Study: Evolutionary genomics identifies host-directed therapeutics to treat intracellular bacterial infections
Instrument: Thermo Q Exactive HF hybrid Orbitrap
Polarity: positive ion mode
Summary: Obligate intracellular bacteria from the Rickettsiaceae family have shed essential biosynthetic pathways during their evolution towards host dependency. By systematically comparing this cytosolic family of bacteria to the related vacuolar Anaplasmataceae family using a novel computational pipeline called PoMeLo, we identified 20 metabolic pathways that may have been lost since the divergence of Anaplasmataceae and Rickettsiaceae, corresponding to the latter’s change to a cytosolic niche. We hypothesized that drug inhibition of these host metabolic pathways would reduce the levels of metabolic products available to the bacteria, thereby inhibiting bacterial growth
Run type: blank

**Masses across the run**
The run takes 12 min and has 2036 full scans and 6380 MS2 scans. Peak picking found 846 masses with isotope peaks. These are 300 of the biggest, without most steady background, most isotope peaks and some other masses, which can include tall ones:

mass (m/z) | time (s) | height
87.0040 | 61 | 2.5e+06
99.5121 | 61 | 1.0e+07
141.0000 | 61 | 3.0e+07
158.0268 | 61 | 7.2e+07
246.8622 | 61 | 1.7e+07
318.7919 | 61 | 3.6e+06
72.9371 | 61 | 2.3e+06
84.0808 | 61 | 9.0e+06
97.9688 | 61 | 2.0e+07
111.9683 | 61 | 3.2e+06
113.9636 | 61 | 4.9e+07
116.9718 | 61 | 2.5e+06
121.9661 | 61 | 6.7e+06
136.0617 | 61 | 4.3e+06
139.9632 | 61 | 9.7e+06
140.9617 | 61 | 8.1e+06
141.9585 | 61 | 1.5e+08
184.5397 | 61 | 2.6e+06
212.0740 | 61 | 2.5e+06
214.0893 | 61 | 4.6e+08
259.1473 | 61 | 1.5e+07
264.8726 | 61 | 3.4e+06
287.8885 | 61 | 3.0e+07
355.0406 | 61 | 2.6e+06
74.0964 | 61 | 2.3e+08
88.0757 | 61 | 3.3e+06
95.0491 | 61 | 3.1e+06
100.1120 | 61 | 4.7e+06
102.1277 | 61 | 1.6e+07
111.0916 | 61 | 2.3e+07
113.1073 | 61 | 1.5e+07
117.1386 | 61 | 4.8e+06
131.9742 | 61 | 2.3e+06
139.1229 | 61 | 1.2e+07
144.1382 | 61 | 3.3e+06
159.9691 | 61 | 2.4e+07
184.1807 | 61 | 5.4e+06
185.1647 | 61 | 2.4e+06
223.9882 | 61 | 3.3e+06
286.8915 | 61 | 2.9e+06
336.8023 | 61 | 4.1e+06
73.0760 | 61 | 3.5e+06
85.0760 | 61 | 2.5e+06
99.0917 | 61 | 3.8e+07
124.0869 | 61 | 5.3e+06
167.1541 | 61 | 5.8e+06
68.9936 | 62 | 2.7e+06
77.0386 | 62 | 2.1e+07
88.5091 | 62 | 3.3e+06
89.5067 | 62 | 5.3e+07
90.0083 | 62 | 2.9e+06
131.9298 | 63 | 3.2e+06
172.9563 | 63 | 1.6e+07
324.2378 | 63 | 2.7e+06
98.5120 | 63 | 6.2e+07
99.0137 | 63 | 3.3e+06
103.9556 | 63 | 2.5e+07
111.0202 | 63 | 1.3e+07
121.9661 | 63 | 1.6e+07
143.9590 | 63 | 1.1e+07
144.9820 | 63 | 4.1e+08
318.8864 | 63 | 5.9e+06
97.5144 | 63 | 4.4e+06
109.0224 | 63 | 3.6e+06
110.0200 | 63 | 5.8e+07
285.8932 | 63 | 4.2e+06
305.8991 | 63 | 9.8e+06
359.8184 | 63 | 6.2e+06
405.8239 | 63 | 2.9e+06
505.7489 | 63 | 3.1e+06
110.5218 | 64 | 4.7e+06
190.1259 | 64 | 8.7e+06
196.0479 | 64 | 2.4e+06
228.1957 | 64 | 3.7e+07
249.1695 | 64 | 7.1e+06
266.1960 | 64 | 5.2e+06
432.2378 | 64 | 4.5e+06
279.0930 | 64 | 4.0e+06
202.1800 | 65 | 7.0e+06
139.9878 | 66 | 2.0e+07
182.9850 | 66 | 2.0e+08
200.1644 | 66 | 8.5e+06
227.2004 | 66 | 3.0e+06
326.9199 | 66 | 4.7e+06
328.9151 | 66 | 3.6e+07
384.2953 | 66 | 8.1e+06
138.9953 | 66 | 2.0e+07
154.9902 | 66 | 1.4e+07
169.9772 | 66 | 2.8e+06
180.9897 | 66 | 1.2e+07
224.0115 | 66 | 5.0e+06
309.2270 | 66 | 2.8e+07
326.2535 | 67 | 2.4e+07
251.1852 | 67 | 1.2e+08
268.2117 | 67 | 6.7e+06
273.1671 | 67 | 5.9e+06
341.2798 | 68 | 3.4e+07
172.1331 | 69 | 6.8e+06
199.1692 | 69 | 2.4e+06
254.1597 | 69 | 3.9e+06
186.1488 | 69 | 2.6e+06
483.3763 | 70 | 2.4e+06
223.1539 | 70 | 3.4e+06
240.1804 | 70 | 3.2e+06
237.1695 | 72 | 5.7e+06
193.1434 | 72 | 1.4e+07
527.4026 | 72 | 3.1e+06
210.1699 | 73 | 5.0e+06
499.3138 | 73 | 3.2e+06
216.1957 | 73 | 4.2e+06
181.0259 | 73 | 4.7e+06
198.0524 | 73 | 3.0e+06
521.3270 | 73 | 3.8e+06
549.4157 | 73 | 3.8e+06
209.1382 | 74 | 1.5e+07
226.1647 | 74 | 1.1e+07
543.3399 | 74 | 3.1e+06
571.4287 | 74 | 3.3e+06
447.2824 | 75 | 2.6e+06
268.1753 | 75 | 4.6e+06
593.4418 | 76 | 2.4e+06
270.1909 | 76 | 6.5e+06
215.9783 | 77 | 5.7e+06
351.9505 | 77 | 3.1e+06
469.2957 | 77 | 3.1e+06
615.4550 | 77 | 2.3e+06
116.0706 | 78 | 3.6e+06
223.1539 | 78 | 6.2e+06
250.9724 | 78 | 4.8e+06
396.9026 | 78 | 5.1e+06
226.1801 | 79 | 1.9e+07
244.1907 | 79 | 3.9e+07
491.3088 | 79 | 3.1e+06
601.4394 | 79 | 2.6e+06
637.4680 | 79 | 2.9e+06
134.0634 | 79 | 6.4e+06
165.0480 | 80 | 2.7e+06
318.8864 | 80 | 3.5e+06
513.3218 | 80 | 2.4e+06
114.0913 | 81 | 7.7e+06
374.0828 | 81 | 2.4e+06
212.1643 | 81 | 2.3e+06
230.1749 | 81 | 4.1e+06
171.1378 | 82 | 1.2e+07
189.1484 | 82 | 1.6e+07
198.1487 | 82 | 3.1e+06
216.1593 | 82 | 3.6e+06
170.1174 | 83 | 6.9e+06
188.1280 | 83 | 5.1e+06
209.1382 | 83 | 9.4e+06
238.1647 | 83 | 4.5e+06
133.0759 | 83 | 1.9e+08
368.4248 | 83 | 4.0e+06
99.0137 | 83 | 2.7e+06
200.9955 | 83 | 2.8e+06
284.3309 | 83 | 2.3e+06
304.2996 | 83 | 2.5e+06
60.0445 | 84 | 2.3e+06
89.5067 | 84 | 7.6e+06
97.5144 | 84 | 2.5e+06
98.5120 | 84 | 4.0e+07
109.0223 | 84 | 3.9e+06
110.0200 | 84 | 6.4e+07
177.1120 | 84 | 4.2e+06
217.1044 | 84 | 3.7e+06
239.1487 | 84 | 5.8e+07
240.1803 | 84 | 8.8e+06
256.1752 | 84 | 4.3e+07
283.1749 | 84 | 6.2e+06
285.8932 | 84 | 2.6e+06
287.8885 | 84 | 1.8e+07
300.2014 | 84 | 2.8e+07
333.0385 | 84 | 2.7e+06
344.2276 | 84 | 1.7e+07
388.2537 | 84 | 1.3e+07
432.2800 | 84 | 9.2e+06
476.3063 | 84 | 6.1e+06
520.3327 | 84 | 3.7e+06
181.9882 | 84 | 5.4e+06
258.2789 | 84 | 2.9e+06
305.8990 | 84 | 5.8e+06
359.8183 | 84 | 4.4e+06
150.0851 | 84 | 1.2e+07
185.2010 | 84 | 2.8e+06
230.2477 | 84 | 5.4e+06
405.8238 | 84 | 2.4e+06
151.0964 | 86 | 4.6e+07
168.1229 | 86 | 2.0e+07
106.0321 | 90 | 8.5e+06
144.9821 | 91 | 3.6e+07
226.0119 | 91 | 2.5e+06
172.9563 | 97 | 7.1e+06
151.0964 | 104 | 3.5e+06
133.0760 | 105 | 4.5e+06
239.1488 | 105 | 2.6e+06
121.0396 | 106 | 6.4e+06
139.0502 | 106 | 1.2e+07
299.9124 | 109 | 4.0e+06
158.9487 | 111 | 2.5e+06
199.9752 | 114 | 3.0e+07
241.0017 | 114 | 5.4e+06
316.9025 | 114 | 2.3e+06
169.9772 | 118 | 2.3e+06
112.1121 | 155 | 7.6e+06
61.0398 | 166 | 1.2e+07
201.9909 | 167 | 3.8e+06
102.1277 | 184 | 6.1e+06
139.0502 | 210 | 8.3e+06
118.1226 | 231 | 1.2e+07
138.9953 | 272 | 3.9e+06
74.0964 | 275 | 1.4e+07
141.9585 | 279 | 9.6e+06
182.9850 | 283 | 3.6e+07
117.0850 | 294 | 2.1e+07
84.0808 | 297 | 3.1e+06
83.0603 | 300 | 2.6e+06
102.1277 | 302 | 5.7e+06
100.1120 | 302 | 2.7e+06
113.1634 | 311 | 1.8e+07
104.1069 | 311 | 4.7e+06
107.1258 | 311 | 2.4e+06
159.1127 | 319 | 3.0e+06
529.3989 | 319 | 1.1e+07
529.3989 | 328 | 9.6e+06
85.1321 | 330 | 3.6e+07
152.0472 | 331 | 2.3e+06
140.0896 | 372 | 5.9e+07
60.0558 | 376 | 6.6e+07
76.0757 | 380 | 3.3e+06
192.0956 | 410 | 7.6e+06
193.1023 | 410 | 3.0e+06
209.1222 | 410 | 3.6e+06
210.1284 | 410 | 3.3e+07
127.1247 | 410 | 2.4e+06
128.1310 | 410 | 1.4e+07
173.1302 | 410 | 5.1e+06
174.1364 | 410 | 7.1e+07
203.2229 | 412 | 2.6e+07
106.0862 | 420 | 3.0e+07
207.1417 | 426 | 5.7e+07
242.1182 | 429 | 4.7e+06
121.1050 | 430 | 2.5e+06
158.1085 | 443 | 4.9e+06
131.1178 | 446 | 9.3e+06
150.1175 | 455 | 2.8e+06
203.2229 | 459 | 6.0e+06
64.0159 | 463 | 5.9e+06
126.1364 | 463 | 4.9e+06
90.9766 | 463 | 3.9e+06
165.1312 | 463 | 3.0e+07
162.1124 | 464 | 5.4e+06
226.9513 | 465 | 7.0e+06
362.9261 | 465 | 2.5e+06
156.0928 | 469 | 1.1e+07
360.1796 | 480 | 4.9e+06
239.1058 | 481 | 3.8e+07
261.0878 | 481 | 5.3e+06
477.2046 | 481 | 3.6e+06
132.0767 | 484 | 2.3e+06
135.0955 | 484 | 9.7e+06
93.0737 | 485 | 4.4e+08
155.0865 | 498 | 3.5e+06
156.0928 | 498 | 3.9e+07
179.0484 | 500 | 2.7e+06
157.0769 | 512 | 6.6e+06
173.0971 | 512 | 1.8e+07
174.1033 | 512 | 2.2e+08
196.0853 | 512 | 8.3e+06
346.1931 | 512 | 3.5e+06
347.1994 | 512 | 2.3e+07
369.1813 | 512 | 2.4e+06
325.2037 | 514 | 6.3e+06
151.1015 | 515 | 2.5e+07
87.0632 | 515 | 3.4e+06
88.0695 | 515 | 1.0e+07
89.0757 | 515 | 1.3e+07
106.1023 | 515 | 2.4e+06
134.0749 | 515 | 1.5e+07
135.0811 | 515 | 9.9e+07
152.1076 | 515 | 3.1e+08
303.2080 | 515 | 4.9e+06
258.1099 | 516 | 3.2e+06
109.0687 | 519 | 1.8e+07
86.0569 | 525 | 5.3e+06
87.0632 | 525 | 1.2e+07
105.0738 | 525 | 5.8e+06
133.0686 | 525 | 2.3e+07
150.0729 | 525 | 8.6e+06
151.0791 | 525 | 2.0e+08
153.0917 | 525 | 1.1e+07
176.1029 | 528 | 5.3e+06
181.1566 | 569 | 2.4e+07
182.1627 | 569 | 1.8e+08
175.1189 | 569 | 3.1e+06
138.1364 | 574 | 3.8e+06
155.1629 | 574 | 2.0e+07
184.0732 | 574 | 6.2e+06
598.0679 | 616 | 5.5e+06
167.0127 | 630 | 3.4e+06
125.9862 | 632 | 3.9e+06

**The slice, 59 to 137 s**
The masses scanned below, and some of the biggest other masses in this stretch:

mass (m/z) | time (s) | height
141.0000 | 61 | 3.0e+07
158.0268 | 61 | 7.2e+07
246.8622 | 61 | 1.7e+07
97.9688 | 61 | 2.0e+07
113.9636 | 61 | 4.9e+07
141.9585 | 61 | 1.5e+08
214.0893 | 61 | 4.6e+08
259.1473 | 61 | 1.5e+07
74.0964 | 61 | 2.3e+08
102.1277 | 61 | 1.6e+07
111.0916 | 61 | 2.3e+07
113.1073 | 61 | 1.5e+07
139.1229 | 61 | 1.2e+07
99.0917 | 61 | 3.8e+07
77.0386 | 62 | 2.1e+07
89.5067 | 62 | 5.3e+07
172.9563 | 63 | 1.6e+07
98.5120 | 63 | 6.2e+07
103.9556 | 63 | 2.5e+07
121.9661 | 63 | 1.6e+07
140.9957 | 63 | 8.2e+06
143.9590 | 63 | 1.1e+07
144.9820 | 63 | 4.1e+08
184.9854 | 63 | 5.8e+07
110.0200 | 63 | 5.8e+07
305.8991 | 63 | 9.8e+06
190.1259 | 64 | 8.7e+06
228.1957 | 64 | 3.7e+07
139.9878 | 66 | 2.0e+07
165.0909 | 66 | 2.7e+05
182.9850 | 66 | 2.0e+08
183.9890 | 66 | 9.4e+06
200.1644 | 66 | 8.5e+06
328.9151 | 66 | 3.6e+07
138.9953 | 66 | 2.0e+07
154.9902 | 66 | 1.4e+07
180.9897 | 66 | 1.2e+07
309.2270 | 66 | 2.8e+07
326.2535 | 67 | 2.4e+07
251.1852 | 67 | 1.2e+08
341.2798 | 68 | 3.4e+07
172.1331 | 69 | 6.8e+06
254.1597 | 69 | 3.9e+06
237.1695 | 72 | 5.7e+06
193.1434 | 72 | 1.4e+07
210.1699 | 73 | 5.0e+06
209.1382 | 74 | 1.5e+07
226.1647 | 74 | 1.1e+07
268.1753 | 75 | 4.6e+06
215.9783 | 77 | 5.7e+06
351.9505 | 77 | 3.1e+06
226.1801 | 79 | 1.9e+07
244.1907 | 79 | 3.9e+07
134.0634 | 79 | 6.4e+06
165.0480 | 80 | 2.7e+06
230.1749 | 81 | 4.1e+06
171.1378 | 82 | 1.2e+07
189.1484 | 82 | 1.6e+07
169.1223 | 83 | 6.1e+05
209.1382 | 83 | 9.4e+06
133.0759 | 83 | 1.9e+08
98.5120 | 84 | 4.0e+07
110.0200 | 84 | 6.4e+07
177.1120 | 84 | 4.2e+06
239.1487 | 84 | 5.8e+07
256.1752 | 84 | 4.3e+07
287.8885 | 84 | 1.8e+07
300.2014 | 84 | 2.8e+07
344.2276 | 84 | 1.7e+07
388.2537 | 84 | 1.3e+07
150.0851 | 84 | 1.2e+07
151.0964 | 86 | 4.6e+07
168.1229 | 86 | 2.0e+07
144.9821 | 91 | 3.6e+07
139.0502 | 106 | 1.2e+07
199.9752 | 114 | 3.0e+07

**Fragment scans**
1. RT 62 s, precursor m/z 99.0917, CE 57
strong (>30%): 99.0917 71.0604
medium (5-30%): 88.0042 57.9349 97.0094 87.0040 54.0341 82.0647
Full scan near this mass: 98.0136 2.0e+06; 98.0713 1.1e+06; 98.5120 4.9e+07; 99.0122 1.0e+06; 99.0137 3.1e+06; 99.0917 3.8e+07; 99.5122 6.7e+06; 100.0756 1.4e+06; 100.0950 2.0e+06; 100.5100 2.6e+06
Composition C5H11N2+; not identified further. Estimated probability 0.94.
Annotated peaks: m/z 54.0341 C3H4N+ loss of C2H7N; m/z 71.0604 C3H7N2+ loss of C2H4; m/z 82.0647 C5H8N+ loss of NH3; m/z 99.0917 C5H11N2+ (precursor)
Candidates for C5H10N2 [M+H]+, with the chance of each: diethylcyanamide, CCN(C#N)CC, p=0.12; none of these, p=0.88

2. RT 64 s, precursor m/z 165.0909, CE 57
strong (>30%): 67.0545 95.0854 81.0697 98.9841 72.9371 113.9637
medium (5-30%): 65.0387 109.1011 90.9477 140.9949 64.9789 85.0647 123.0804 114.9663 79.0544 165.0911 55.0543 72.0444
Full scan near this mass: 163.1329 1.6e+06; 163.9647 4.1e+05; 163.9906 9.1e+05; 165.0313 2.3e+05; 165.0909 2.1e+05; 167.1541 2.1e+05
Composition C10H13O2+; not identified further. Estimated probability 0.96.
Annotated peaks: m/z 55.0543 C4H7+; m/z 65.0387 C5H5+; m/z 67.0545 C5H7+ loss of C5H6O2; m/z 79.0544 C6H7+ loss of C4H6O2; m/z 81.0697 C6H9+ loss of C4H4O2; m/z 85.0647 C5H9O+ loss of C5H4O; m/z 95.0854 C7H11+ loss of C3H2O2; m/z 109.1011 C8H13+ loss of C2O2; m/z 123.0804 C8H11O+ loss of C2H2O; m/z 165.0911 C10H13O2+ (precursor)

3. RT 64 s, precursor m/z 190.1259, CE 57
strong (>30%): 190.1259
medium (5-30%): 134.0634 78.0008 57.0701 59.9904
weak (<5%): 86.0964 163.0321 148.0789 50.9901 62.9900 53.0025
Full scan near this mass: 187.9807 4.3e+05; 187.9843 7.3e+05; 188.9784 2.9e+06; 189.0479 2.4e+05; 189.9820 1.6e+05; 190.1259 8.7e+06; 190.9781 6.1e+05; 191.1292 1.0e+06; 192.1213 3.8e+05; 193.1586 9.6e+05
C9H20NOS+; most likely C9H19NOS as [M+H]+. No structure assigned. Estimated probability 0.86.
Annotated peaks: m/z 57.0701 C4H9+; m/z 59.9904 CH2NS+; m/z 78.0008 CH4NOS+; m/z 86.0964 C5H12N+; m/z 134.0634 C5H12NOS+ loss of C4H8; m/z 148.0789 C6H14NOS+ loss of C3H6; m/z 190.1259 C9H20NOS+ (precursor)

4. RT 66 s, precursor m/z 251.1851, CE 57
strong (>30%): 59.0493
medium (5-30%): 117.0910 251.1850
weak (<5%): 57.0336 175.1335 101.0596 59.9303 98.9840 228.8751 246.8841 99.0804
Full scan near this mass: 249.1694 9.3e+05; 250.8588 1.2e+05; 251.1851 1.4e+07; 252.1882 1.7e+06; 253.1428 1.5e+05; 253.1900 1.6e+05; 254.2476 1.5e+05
Composition C12H27O5+; not identified further. Estimated probability 1.00. Class: Organooxygen compounds.
Annotated peaks: m/z 57.0336 C3H5O+; m/z 59.0493 C3H7O+; m/z 117.0910 C6H13O2+; m/z 251.1850 C12H27O5+ (precursor)

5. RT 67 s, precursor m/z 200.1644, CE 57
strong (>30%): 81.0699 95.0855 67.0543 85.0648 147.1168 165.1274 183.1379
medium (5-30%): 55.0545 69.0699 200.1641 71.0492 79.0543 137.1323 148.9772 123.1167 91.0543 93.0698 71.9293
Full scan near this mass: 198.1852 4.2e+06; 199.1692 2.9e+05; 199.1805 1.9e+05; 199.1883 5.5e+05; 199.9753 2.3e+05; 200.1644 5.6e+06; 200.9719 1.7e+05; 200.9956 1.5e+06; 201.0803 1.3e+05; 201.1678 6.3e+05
Composition C11H22NO2+; not identified further. Estimated probability 0.98.
Annotated peaks: m/z 55.0545 C4H7+; m/z 67.0543 C5H7+; m/z 69.0699 C5H9+; m/z 71.0492 C4H7O+; m/z 79.0543 C6H7+; m/z 81.0699 C6H9+; m/z 85.0648 C5H9O+; m/z 91.0543 C7H7+; m/z 93.0698 C7H9+; m/z 95.0855 C7H11+; m/z 123.1167 C9H15+ loss of C2H7NO2; m/z 137.1323 C10H17+ loss of CH5NO2; m/z 147.1168 C11H15+ loss of 2 H2O + NH3; m/z 165.1274 C11H17O+ loss of H2O + NH3; m/z 183.1379 C11H19O2+ loss of NH3; m/z 200.1641 C11H22NO2+ (precursor)

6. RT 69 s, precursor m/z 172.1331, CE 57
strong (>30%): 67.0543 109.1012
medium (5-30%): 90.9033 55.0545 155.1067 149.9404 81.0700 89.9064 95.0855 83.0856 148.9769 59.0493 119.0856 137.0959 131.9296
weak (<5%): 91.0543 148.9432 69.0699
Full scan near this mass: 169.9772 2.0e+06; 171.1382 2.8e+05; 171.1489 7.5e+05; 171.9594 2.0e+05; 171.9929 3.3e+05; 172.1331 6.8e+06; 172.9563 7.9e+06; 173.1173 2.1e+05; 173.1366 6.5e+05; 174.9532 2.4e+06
Composition C9H18NO2+; not identified further. Estimated probability 1.00.
Annotated peaks: m/z 55.0545 C4H7+; m/z 59.0493 C3H7O+; m/z 67.0543 C5H7+; m/z 81.0700 C6H9+ loss of C3H9NO2; m/z 83.0856 C6H11+ loss of C3H7NO2; m/z 91.0543 C7H7+; m/z 95.0855 C7H11+ loss of C2H7NO2; m/z 109.1012 C8H13+ loss of CH5NO2; m/z 119.0856 C9H11+ loss of 2 H2O + NH3; m/z 137.0959 C9H13O+ loss of H2O + NH3; m/z 155.1067 C9H15O2+ loss of NH3

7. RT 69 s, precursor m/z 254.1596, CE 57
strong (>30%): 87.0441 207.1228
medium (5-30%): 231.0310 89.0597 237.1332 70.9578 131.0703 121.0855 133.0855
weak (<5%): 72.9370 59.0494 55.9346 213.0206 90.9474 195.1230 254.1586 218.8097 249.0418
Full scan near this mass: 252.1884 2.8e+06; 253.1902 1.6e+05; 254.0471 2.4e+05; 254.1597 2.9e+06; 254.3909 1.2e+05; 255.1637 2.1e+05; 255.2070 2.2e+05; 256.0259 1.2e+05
Composition C10H24NO6+; not identified further. Estimated probability 1.00.
Annotated peaks: m/z 59.0494 C3H7O+; m/z 87.0441 C4H7O2+; m/z 89.0597 C4H9O2+; m/z 121.0855 C5H13O3+; m/z 131.0703 C6H11O3+; m/z 133.0855 C6H13O3+; m/z 207.1228 C9H19O5+ loss of CH5NO; m/z 237.1332 C10H21O6+ loss of NH3; m/z 254.1586 C10H24NO6+ (precursor)

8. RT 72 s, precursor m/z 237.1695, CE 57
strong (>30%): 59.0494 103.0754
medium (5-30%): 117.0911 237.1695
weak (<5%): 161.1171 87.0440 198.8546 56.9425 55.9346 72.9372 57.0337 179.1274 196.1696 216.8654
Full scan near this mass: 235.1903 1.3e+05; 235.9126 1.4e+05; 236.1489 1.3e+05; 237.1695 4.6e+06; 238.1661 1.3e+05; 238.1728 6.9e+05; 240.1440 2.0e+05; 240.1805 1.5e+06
C11H25O5+; most likely C11H24O5 as [M+H]+. No structure assigned. Estimated probability 0.98. Class: Organooxygen compounds.
Annotated peaks: m/z 59.0494 C3H7O+; m/z 87.0440 C4H7O2+; m/z 103.0754 C5H11O2+; m/z 117.0911 C6H13O2+; m/z 161.1171 C8H17O3+ loss of C3H8O2; m/z 237.1695 C11H25O5+ (precursor)

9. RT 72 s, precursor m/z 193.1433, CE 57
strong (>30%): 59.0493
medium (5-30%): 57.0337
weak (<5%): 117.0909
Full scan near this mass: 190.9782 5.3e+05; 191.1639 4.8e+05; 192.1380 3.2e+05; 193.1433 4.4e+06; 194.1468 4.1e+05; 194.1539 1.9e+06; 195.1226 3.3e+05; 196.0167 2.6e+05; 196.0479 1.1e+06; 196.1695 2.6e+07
C9H21O4+; most likely C9H20O4 as [M+H]+. No structure assigned. Estimated probability 0.98. Class: Organooxygen compounds.
Annotated peaks: m/z 57.0337 C3H5O+; m/z 59.0493 C3H7O+; m/z 117.0909 C6H13O2+ loss of C3H8O2
Candidates for C9H20O4 [M+H]+, with the chance of each: 2-[2-(2-hydroxypropoxy)propoxy]propan-1-ol, CC(O)COC(C)COC(C)CO, p=0.21; 3-[3-(3-hydroxypropoxy)propoxy]propan-1-ol, OCCCOCCCOCCCO, p=0.13; 1-[2-(2-hydroxypropoxy)propoxy]propan-2-ol, CC(O)COCC(C)OCC(C)O, p=0.05; none of these, p=0.61

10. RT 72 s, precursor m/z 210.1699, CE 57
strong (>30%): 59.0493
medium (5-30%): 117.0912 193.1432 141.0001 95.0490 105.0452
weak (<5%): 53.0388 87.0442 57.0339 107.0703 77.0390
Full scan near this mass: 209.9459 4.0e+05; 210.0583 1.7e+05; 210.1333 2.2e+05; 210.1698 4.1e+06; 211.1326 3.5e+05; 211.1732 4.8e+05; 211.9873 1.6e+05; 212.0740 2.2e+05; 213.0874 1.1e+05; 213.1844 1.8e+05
Comes out with scan 9, and the two masses fit one molecule, C9H20O4, as [M+H]+ there and [M+NH4]+ here. That would make the ion C9H24NO4+.
Annotated peaks: m/z 53.0388 C4H5+; m/z 59.0493 C3H7O+; m/z 95.0490 C6H7O+; m/z 117.0912 C6H13O2+; m/z 193.1432 C9H21O4+ loss of NH3

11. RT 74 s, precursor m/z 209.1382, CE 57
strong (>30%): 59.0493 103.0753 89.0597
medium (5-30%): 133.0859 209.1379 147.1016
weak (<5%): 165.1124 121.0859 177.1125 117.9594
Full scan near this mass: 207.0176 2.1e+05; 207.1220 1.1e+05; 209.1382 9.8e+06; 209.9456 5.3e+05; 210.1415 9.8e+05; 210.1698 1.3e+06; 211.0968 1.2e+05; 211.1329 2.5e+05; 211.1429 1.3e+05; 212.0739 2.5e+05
Composition C9H21O5+; not identified further. Estimated probability 1.00. Class: Organooxygen compounds.
Annotated peaks: m/z 59.0493 C3H7O+; m/z 89.0597 C4H9O2+; m/z 103.0753 C5H11O2+; m/z 133.0859 C6H13O3+ loss of C3H8O2; m/z 147.1016 C7H15O3+ loss of C2H6O2; m/z 209.1379 C9H21O5+ (precursor)

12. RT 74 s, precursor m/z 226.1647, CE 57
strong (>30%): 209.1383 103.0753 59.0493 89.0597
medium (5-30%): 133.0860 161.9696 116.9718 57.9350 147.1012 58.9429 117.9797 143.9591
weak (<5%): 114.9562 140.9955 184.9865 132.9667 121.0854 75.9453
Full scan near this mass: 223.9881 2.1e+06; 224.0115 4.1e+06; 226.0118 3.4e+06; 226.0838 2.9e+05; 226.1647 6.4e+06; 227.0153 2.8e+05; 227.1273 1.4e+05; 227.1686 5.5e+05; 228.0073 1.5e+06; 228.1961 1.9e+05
[M+NH4]+ of C9H20O5, probably COCCOCCOCCOCCO. Estimated probability 0.79.
Annotated peaks: m/z 59.0493 C3H7O+; m/z 89.0597 C4H9O2+; m/z 103.0753 C5H11O2+ (*CCOCCOC); m/z 133.0860 C6H13O3+; m/z 147.1012 C7H15O3+ (*CCOCCOCCOC); m/z 209.1383 C9H21O5+ loss of NH3
Candidates for C9H20O5 [M+NH4]+, with the chance of each: COCCOCCOCCOCCO, p=0.79; none of these, p=0.21

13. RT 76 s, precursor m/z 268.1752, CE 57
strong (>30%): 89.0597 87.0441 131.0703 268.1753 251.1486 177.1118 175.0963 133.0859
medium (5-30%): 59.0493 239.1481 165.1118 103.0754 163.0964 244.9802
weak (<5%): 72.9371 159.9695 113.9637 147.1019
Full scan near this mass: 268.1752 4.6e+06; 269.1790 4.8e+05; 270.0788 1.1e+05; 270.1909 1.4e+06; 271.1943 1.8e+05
Composition C11H26NO6+; not identified further. Estimated probability 0.98.
Annotated peaks: m/z 59.0493 C3H7O+; m/z 87.0441 C4H7O2+; m/z 89.0597 C4H9O2+; m/z 103.0754 C5H11O2+; m/z 131.0703 C6H11O3+; m/z 133.0859 C6H13O3+; m/z 163.0964 C7H15O4+; m/z 165.1118 C7H17O4+; m/z 175.0963 C8H15O4+; m/z 177.1118 C8H17O4+ loss of C3H9NO2; m/z 239.1481 C10H23O6+ loss of CH3N; m/z 251.1486 C11H23O6+ loss of NH3; m/z 268.1753 C11H26NO6+ (precursor)

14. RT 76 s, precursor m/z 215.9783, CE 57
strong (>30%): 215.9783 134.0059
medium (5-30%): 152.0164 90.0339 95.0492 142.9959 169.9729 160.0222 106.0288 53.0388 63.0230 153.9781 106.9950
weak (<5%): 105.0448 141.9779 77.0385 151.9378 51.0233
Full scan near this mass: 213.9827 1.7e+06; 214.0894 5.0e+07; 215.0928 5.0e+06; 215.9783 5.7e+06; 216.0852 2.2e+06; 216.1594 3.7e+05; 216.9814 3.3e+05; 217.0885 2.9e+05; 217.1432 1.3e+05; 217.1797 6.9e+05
C7H5NO3S2, [M+H]+: 2-Benzothiazolesulfonic acid or an isomer (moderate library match). O=S(=O)(O)c1nc2ccccc2s1. Class: Organoheterocyclic compounds / Benzothiazoles.
Annotated peaks: m/z 90.0339 C6H4N+; m/z 106.0288 C6H4NO+; m/z 134.0059 C7H4NS+ loss of H2O3S; m/z 141.9779 C5H4NS2+ loss of C2H2O3; m/z 152.0164 C7H6NOS+ loss of O2S; m/z 153.9781 C6H4NS2+ loss of CH2O3; m/z 169.9729 C6H4NOS2+ loss of CH2O2; m/z 215.9783 C7H6NO3S2+ (precursor)

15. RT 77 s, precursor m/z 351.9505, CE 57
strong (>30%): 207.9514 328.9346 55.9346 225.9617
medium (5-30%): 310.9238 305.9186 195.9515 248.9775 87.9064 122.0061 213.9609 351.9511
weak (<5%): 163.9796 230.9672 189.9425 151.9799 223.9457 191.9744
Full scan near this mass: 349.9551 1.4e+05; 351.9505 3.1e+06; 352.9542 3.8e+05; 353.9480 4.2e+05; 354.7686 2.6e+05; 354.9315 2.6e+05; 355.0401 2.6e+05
Likely inorganic or metal-containing ion. Estimated probability 0.65.

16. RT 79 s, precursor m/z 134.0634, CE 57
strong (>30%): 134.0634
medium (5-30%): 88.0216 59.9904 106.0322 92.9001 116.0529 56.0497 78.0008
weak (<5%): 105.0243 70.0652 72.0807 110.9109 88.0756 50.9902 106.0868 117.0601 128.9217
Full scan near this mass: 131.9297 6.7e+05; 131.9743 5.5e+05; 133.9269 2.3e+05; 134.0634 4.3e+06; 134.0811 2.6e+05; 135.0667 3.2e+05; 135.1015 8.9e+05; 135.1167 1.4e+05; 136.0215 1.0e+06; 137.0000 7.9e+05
C5H12NOS+; most likely C5H11NOS as [M+H]+. No structure assigned. Estimated probability 0.97.
Annotated peaks: m/z 56.0497 C3H6N+ loss of C2H6OS; m/z 59.9904 CH2NS+ loss of C4H10O; m/z 70.0652 C4H8N+ loss of CH4OS; m/z 72.0807 C4H10N+ loss of CH2OS; m/z 78.0008 CH4NOS+ loss of C4H8; m/z 88.0216 C3H6NS+ loss of C2H6O; m/z 88.0756 C4H10NO+ loss of CH2S; m/z 106.0322 C3H8NOS+ loss of C2H4; m/z 116.0529 C5H10NS+ loss of H2O; m/z 134.0634 C5H12NOS+ (precursor)

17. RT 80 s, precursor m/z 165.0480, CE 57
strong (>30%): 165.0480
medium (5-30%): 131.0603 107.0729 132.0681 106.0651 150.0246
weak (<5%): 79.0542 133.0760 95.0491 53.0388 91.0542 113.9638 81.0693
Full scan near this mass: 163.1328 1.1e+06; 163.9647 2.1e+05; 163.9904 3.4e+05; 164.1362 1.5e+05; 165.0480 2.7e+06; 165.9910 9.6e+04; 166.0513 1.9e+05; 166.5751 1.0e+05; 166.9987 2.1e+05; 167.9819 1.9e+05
C8H9N2S+; most likely C8H8N2S as [M+H]+. No structure assigned. Estimated probability 0.76. Class: Benzimidazoles.
Annotated peaks: m/z 53.0388 C4H5+; m/z 79.0542 C6H7+ loss of C2H2N2S; m/z 91.0542 C7H7+ loss of CH2N2S; m/z 106.0651 C7H8N+ loss of CHNS; m/z 107.0729 C7H9N+•; m/z 131.0603 C8H7N2+ loss of H2S; m/z 132.0681 C8H8N2+•; m/z 133.0760 C8H9N2+ loss of S; m/z 150.0246 C7H6N2S+•; m/z 165.0480 C8H9N2S+ (precursor)
Candidates for C8H8N2S [M+H]+, with the chance of each: 4-methyl-1,3-dihydrobenzimidazole-2-thione, Cc1cccc2[nH]c(=S)[nH]c12, p=0.34; 5-methyl-1,3-dihydrobenzimidazole-2-thione, Cc1ccc2[nH]c(=S)[nH]c2c1, p=0.23; 5-methyl-1,2-dihydroindazole-3-thione, Cc1ccc2[nH][nH]c(=S)c2c1, p=0.03; none of these, p=0.40

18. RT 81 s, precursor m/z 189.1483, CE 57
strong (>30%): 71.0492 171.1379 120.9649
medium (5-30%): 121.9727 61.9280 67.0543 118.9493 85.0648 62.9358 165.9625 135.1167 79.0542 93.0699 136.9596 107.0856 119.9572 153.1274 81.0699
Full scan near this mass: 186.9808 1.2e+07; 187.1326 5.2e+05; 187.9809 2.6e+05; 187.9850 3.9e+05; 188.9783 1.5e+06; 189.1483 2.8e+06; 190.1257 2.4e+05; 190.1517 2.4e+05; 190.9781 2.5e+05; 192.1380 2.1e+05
Composition C10H21O3+; not identified further. Another ion of the same compound would help confirm this. Estimated probability 0.96.
Annotated peaks: m/z 67.0543 C5H7+; m/z 71.0492 C4H7O+; m/z 79.0542 C6H7+; m/z 81.0699 C6H9+; m/z 85.0648 C5H9O+; m/z 93.0699 C7H9+; m/z 107.0856 C8H11+; m/z 135.1167 C10H15+ loss of 3 H2O; m/z 153.1274 C10H17O+ loss of 2 H2O; m/z 171.1379 C10H19O2+ loss of H2O

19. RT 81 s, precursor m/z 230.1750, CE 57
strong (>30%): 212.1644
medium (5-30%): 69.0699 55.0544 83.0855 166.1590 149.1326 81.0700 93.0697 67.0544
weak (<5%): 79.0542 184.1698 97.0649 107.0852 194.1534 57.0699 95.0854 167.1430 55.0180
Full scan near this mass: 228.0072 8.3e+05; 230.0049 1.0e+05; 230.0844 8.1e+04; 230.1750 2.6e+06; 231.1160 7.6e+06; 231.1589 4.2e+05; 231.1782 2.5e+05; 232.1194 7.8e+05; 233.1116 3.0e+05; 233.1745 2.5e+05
C12H24NO3+; most likely C12H23NO3 as [M+H]+. No structure assigned. Estimated probability 0.95. Class: Fatty Acyls.
Annotated peaks: m/z 55.0544 C4H7+; m/z 67.0544 C5H7+; m/z 69.0699 C5H9+; m/z 79.0542 C6H7+; m/z 81.0700 C6H9+; m/z 83.0855 C6H11+; m/z 93.0697 C7H9+; m/z 97.0649 C6H9O+; m/z 107.0852 C8H11+; m/z 149.1326 C11H17+; m/z 166.1590 C11H20N+ loss of CH2O2 + H2O; m/z 184.1698 C11H22NO+ loss of CH2O2; m/z 212.1644 C12H22NO2+ loss of H2O
Candidates for C12H23NO3 [M+H]+, with the chance of each: 12-amino-12-oxododecanoic acid, NC(=O)CCCCCCCCCCC(=O)O (in silico), p=0.21; none of these, p=0.79

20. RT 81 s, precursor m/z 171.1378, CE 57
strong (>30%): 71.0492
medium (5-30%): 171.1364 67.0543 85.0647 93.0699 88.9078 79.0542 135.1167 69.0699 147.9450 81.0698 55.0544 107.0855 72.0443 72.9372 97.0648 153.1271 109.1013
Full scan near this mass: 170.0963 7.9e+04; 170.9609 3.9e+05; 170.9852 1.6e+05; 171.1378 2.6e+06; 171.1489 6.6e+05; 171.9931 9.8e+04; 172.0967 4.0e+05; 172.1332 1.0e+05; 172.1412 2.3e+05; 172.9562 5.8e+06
Composition C10H19O2+; not identified further. Estimated probability 1.00.
Annotated peaks: m/z 55.0544 C4H7+; m/z 67.0543 C5H7+; m/z 69.0699 C5H9+; m/z 71.0492 C4H7O+; m/z 79.0542 C6H7+; m/z 81.0698 C6H9+ loss of C4H10O2; m/z 85.0647 C5H9O+ loss of C5H10O; m/z 93.0699 C7H9+; m/z 97.0648 C6H9O+ loss of C4H10O; m/z 107.0855 C8H11+; m/z 109.1013 C8H13+ loss of C2H6O2; m/z 135.1167 C10H15+ loss of 2 H2O; m/z 153.1271 C10H17O+ loss of H2O; m/z 171.1364 C10H19O2+ (precursor)

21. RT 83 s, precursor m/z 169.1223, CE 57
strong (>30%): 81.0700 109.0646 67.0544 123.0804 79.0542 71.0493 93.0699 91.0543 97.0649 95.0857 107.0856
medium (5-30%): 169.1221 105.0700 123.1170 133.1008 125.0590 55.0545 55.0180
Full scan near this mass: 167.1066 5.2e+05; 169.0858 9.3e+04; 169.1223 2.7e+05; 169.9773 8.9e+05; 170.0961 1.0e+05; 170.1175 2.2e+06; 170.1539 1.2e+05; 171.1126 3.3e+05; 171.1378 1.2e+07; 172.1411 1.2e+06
Composition C10H17O2+; not identified further. Estimated probability 1.00.
Annotated peaks: m/z 55.0180 C3H3O+; m/z 55.0545 C4H7+; m/z 67.0544 C5H7+; m/z 71.0493 C4H7O+ loss of C6H10O; m/z 79.0542 C6H7+ loss of C4H10O2; m/z 81.0700 C6H9+ loss of C4H8O2; m/z 91.0543 C7H7+; m/z 93.0699 C7H9+ loss of C3H8O2; m/z 95.0857 C7H11+ loss of C3H6O2; m/z 97.0649 C6H9O+ loss of C4H8O; m/z 105.0700 C8H9+; m/z 107.0856 C8H11+ loss of C2H6O2; m/z 109.0646 C7H9O+ loss of C3H8O; m/z 123.0804 C8H11O+ loss of C2H6O; m/z 123.1170 C9H15+ loss of CH2O2; m/z 125.0590 C7H9O2+ loss of C3H8; m/z 133.1008 C10H13+ loss of 2 H2O; m/z 169.1221 C10H17O2+ (precursor)

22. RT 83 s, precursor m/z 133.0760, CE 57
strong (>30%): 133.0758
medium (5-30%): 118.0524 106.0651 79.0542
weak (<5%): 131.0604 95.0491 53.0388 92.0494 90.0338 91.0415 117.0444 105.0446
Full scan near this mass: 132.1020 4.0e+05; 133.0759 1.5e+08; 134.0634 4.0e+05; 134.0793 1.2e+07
Composition C8H9N2+; not identified further. Estimated probability 1.00.
Annotated peaks: m/z 53.0388 C4H5+ loss of C4H4N2; m/z 79.0542 C6H7+ loss of C2H2N2; m/z 90.0338 C6H4N+ loss of C2H5N; m/z 92.0494 C6H6N+ loss of C2H3N; m/z 105.0446 C6H5N2+ loss of C2H4; m/z 106.0651 C7H8N+ loss of HCN; m/z 117.0444 C7H5N2+ loss of CH4; m/z 118.0524 C7H6N2+•; m/z 133.0758 C8H9N2+ (precursor)

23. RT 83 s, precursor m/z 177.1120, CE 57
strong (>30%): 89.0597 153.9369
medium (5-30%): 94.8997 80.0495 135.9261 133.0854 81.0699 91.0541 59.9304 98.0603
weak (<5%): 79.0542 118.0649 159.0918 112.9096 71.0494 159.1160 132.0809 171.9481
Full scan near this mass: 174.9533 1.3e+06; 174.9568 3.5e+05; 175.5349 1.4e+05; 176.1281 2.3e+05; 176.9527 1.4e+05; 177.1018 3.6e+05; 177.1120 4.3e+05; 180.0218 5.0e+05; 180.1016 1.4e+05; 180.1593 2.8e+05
Composition C8H17O4+; not identified further. Estimated probability 1.00.
Annotated peaks: m/z 79.0542 C6H7+; m/z 81.0699 C6H9+; m/z 89.0597 C4H9O2+ loss of C4H8O2; m/z 91.0541 C7H7+; m/z 133.0854 C6H13O3+ loss of C2H4O

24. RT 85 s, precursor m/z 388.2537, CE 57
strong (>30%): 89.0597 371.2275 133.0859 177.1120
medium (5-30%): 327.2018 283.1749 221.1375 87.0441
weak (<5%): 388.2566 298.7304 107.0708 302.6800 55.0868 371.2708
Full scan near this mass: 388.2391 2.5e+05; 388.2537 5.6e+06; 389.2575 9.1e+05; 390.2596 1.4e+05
C16H34O9, seen as [M+NH4]+; assigned to Octaethylene glycol, OCCOCCOCCOCCOCCOCCOCCOCCO. Estimated probability 0.92. Class: Organooxygen compounds.
Annotated peaks: m/z 87.0441 C4H7O2+; m/z 89.0597 C4H9O2+ (*CCOCCO); m/z 133.0859 C6H13O3+ (*CCOCCOCCO); m/z 177.1120 C8H17O4+ (*CCOCCOCCOCCO); m/z 283.1749 C12H27O7+ (*OCCOCCOCCOCCOCCOCCO); m/z 327.2018 C14H31O8+ (*OCCOCCOCCOCCOCCOCCOCCO); m/z 371.2275 C16H35O9+ loss of NH3; m/z 388.2566 C16H38NO9+ (precursor)
Candidates for C16H34O9 [M+NH4]+, with the chance of each: Octaethylene glycol, OCCOCCOCCOCCOCCOCCOCCOCCO, p=0.92; none of these, p=0.08

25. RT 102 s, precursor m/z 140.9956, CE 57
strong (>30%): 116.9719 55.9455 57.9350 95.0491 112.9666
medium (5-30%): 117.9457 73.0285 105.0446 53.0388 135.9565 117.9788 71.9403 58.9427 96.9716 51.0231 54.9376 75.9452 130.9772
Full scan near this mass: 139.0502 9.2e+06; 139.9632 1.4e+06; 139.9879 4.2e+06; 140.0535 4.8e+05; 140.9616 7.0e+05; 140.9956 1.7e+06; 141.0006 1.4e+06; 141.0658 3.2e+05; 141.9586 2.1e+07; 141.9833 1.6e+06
Likely inorganic or metal-containing ion. Estimated probability 0.80. The spectrum may be mixed.

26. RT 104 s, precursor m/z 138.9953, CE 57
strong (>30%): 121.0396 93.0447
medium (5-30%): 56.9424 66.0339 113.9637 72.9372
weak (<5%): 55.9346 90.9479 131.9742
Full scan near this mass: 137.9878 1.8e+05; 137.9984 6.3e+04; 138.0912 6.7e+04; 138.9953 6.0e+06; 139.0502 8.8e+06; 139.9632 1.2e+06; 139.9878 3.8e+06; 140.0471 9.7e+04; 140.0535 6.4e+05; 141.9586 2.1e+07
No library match. Formula: undetermined. The spectrum may be mixed.

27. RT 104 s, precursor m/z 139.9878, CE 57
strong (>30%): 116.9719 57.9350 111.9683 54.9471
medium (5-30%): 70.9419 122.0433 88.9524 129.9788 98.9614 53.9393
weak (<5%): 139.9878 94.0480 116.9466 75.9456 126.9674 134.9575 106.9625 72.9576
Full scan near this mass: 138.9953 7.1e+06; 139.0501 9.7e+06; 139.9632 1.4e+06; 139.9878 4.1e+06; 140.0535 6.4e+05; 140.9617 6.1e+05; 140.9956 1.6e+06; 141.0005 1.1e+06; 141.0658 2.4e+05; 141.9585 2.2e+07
Likely inorganic or metal-containing ion. Estimated probability 0.80.

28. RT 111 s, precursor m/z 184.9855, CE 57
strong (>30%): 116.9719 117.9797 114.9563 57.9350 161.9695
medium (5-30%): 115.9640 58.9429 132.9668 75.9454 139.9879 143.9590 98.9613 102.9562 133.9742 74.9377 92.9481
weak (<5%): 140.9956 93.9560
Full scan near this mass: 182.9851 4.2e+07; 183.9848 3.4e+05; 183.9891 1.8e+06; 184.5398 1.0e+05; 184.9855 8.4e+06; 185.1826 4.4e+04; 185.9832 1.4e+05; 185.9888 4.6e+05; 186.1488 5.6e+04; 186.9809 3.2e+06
Likely inorganic or metal-containing ion. Estimated probability 0.80.

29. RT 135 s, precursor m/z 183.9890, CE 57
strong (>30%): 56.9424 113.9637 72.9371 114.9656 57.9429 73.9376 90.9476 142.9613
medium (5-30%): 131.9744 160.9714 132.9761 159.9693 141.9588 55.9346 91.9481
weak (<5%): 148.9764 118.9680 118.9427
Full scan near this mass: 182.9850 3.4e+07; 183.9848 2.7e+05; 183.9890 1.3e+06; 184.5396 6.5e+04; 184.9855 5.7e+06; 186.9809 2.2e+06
Likely inorganic or metal-containing ion. Estimated probability 0.80.

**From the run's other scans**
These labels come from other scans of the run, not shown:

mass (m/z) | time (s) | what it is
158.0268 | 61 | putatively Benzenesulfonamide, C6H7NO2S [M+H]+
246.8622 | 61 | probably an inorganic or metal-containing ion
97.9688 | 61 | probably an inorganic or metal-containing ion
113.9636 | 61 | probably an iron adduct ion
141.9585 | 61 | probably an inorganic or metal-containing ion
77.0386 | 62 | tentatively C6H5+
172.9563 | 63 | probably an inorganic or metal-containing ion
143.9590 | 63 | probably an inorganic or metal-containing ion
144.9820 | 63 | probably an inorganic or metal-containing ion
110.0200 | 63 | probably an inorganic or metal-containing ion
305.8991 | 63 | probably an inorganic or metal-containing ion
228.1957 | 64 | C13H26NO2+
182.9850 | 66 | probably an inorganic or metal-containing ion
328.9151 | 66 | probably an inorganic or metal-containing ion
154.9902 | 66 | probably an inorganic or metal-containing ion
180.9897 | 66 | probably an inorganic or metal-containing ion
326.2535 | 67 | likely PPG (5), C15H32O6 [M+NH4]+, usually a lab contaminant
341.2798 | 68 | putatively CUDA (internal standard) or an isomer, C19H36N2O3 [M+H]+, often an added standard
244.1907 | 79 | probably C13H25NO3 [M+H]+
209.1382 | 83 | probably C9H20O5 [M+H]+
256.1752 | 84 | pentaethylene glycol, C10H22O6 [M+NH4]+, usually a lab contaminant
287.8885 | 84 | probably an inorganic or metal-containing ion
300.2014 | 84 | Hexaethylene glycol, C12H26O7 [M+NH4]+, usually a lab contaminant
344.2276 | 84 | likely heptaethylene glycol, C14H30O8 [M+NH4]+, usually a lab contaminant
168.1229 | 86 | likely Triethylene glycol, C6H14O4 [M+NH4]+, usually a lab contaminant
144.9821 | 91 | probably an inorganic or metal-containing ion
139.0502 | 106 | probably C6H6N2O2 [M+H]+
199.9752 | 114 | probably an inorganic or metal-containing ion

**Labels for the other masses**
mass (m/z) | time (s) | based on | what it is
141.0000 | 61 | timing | probably [M+H-NH3]+ of the molecule that gives 158.0268 (putatively Benzenesulfonamide)
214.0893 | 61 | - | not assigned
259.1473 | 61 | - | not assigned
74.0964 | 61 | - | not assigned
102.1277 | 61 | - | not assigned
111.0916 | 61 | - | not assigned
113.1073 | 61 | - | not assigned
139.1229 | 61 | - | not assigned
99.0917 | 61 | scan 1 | C5H11N2+
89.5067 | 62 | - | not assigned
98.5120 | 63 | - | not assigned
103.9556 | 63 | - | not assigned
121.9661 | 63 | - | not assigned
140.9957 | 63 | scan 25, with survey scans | probably an isotope peak of 138.9953
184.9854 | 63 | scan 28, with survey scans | probably an isotope peak of 182.9850
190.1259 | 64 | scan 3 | probably C9H19NOS [M+H]+
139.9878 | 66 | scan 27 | probably an inorganic or metal-containing ion
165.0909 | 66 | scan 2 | C10H13O2+
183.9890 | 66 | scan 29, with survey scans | probably an isotope peak of 182.9850
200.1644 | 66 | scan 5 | C11H22NO2+
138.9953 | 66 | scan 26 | not assigned
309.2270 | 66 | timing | probably [M+H]+ of the molecule that gives 326.2535 (likely PPG (5)), usually a lab contaminant
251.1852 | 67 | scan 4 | C12H27O5+
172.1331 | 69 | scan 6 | C9H18NO2+
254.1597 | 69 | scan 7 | C10H24NO6+
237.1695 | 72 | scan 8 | probably C11H24O5 [M+H]+
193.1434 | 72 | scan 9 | probably C9H20O4 [M+H]+
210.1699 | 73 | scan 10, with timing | probably [M+NH4]+ of the molecule that gives 193.1434 (C9H20O4)
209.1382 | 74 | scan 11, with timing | probably [M+H]+ of the molecule that gives 226.1647 (likely COCCOCCOCCOCCO), usually a lab contaminant
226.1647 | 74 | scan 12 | likely COCCOCCOCCOCCO, C9H20O5 [M+NH4]+, usually a lab contaminant
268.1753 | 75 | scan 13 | C11H26NO6+
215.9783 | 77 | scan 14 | tentatively 2-Benzothiazolesulfonic acid or an isomer, C7H5NO3S2 [M+H]+, usually a lab contaminant
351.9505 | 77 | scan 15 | probably an inorganic or metal-containing ion
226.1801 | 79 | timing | probably [M+H-H2O]+ of the molecule that gives 244.1907 (C13H25NO3)
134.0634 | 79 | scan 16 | probably C5H11NOS [M+H]+
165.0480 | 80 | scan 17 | probably C8H8N2S [M+H]+
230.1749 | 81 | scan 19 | probably C12H23NO3 [M+H]+
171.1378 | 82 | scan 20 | C10H19O2+
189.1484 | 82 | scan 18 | probably C10H21O3+
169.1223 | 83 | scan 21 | C10H17O2+
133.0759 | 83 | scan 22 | C8H9N2+
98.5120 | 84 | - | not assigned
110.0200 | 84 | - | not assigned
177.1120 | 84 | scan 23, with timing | C8H17O4+, probably an in-source fragment of the molecule that gives 388.2537 (Octaethylene glycol), usually a lab contaminant
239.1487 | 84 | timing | probably [M+H]+ of the molecule that gives 256.1752 (pentaethylene glycol), usually a lab contaminant
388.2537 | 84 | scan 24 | Octaethylene glycol, C16H34O9 [M+NH4]+, usually a lab contaminant
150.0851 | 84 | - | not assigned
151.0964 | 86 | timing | probably [M+H]+ of the molecule that gives 168.1229 (likely Triethylene glycol), usually a lab contaminant

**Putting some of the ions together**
- At 61 s, 2 masses probably come from one molecule, putatively Benzenesulfonamide (C6H7NO2S): 158.0268 [M+H]+ and 141.0000 [M+H-NH3]+.
- At 67 s, 2 masses probably come from one molecule, likely PPG (5) (C15H32O6), usually a lab contaminant: 326.2535 [M+NH4]+ and 309.2270 [M+H]+.
- At 72 s, 2 masses probably come from one molecule, C9H20O4: 193.1434 [M+H]+ and 210.1699 [M+NH4]+.
- At 74 s, 2 masses probably come from one molecule, likely COCCOCCOCCOCCO (C9H20O5), usually a lab contaminant: 226.1647 [M+NH4]+ and 209.1382 [M+H]+.
- At 79 s, 2 masses probably come from one molecule, C13H25NO3: 244.1907 [M+H]+ and 226.1801 [M+H-H2O]+.
- At 84 s, 2 masses probably come from one molecule, Octaethylene glycol (C16H34O9), usually a lab contaminant: 388.2537 [M+NH4]+ and 177.1120 fragment.
- At 84 s, 2 masses probably come from one molecule, pentaethylene glycol (C10H22O6), usually a lab contaminant: 256.1752 [M+NH4]+ and 239.1487 [M+H]+.
- At 86 s, 2 masses probably come from one molecule, likely Triethylene glycol (C6H14O4), usually a lab contaminant: 168.1229 [M+NH4]+ and 151.0964 [M+H]+.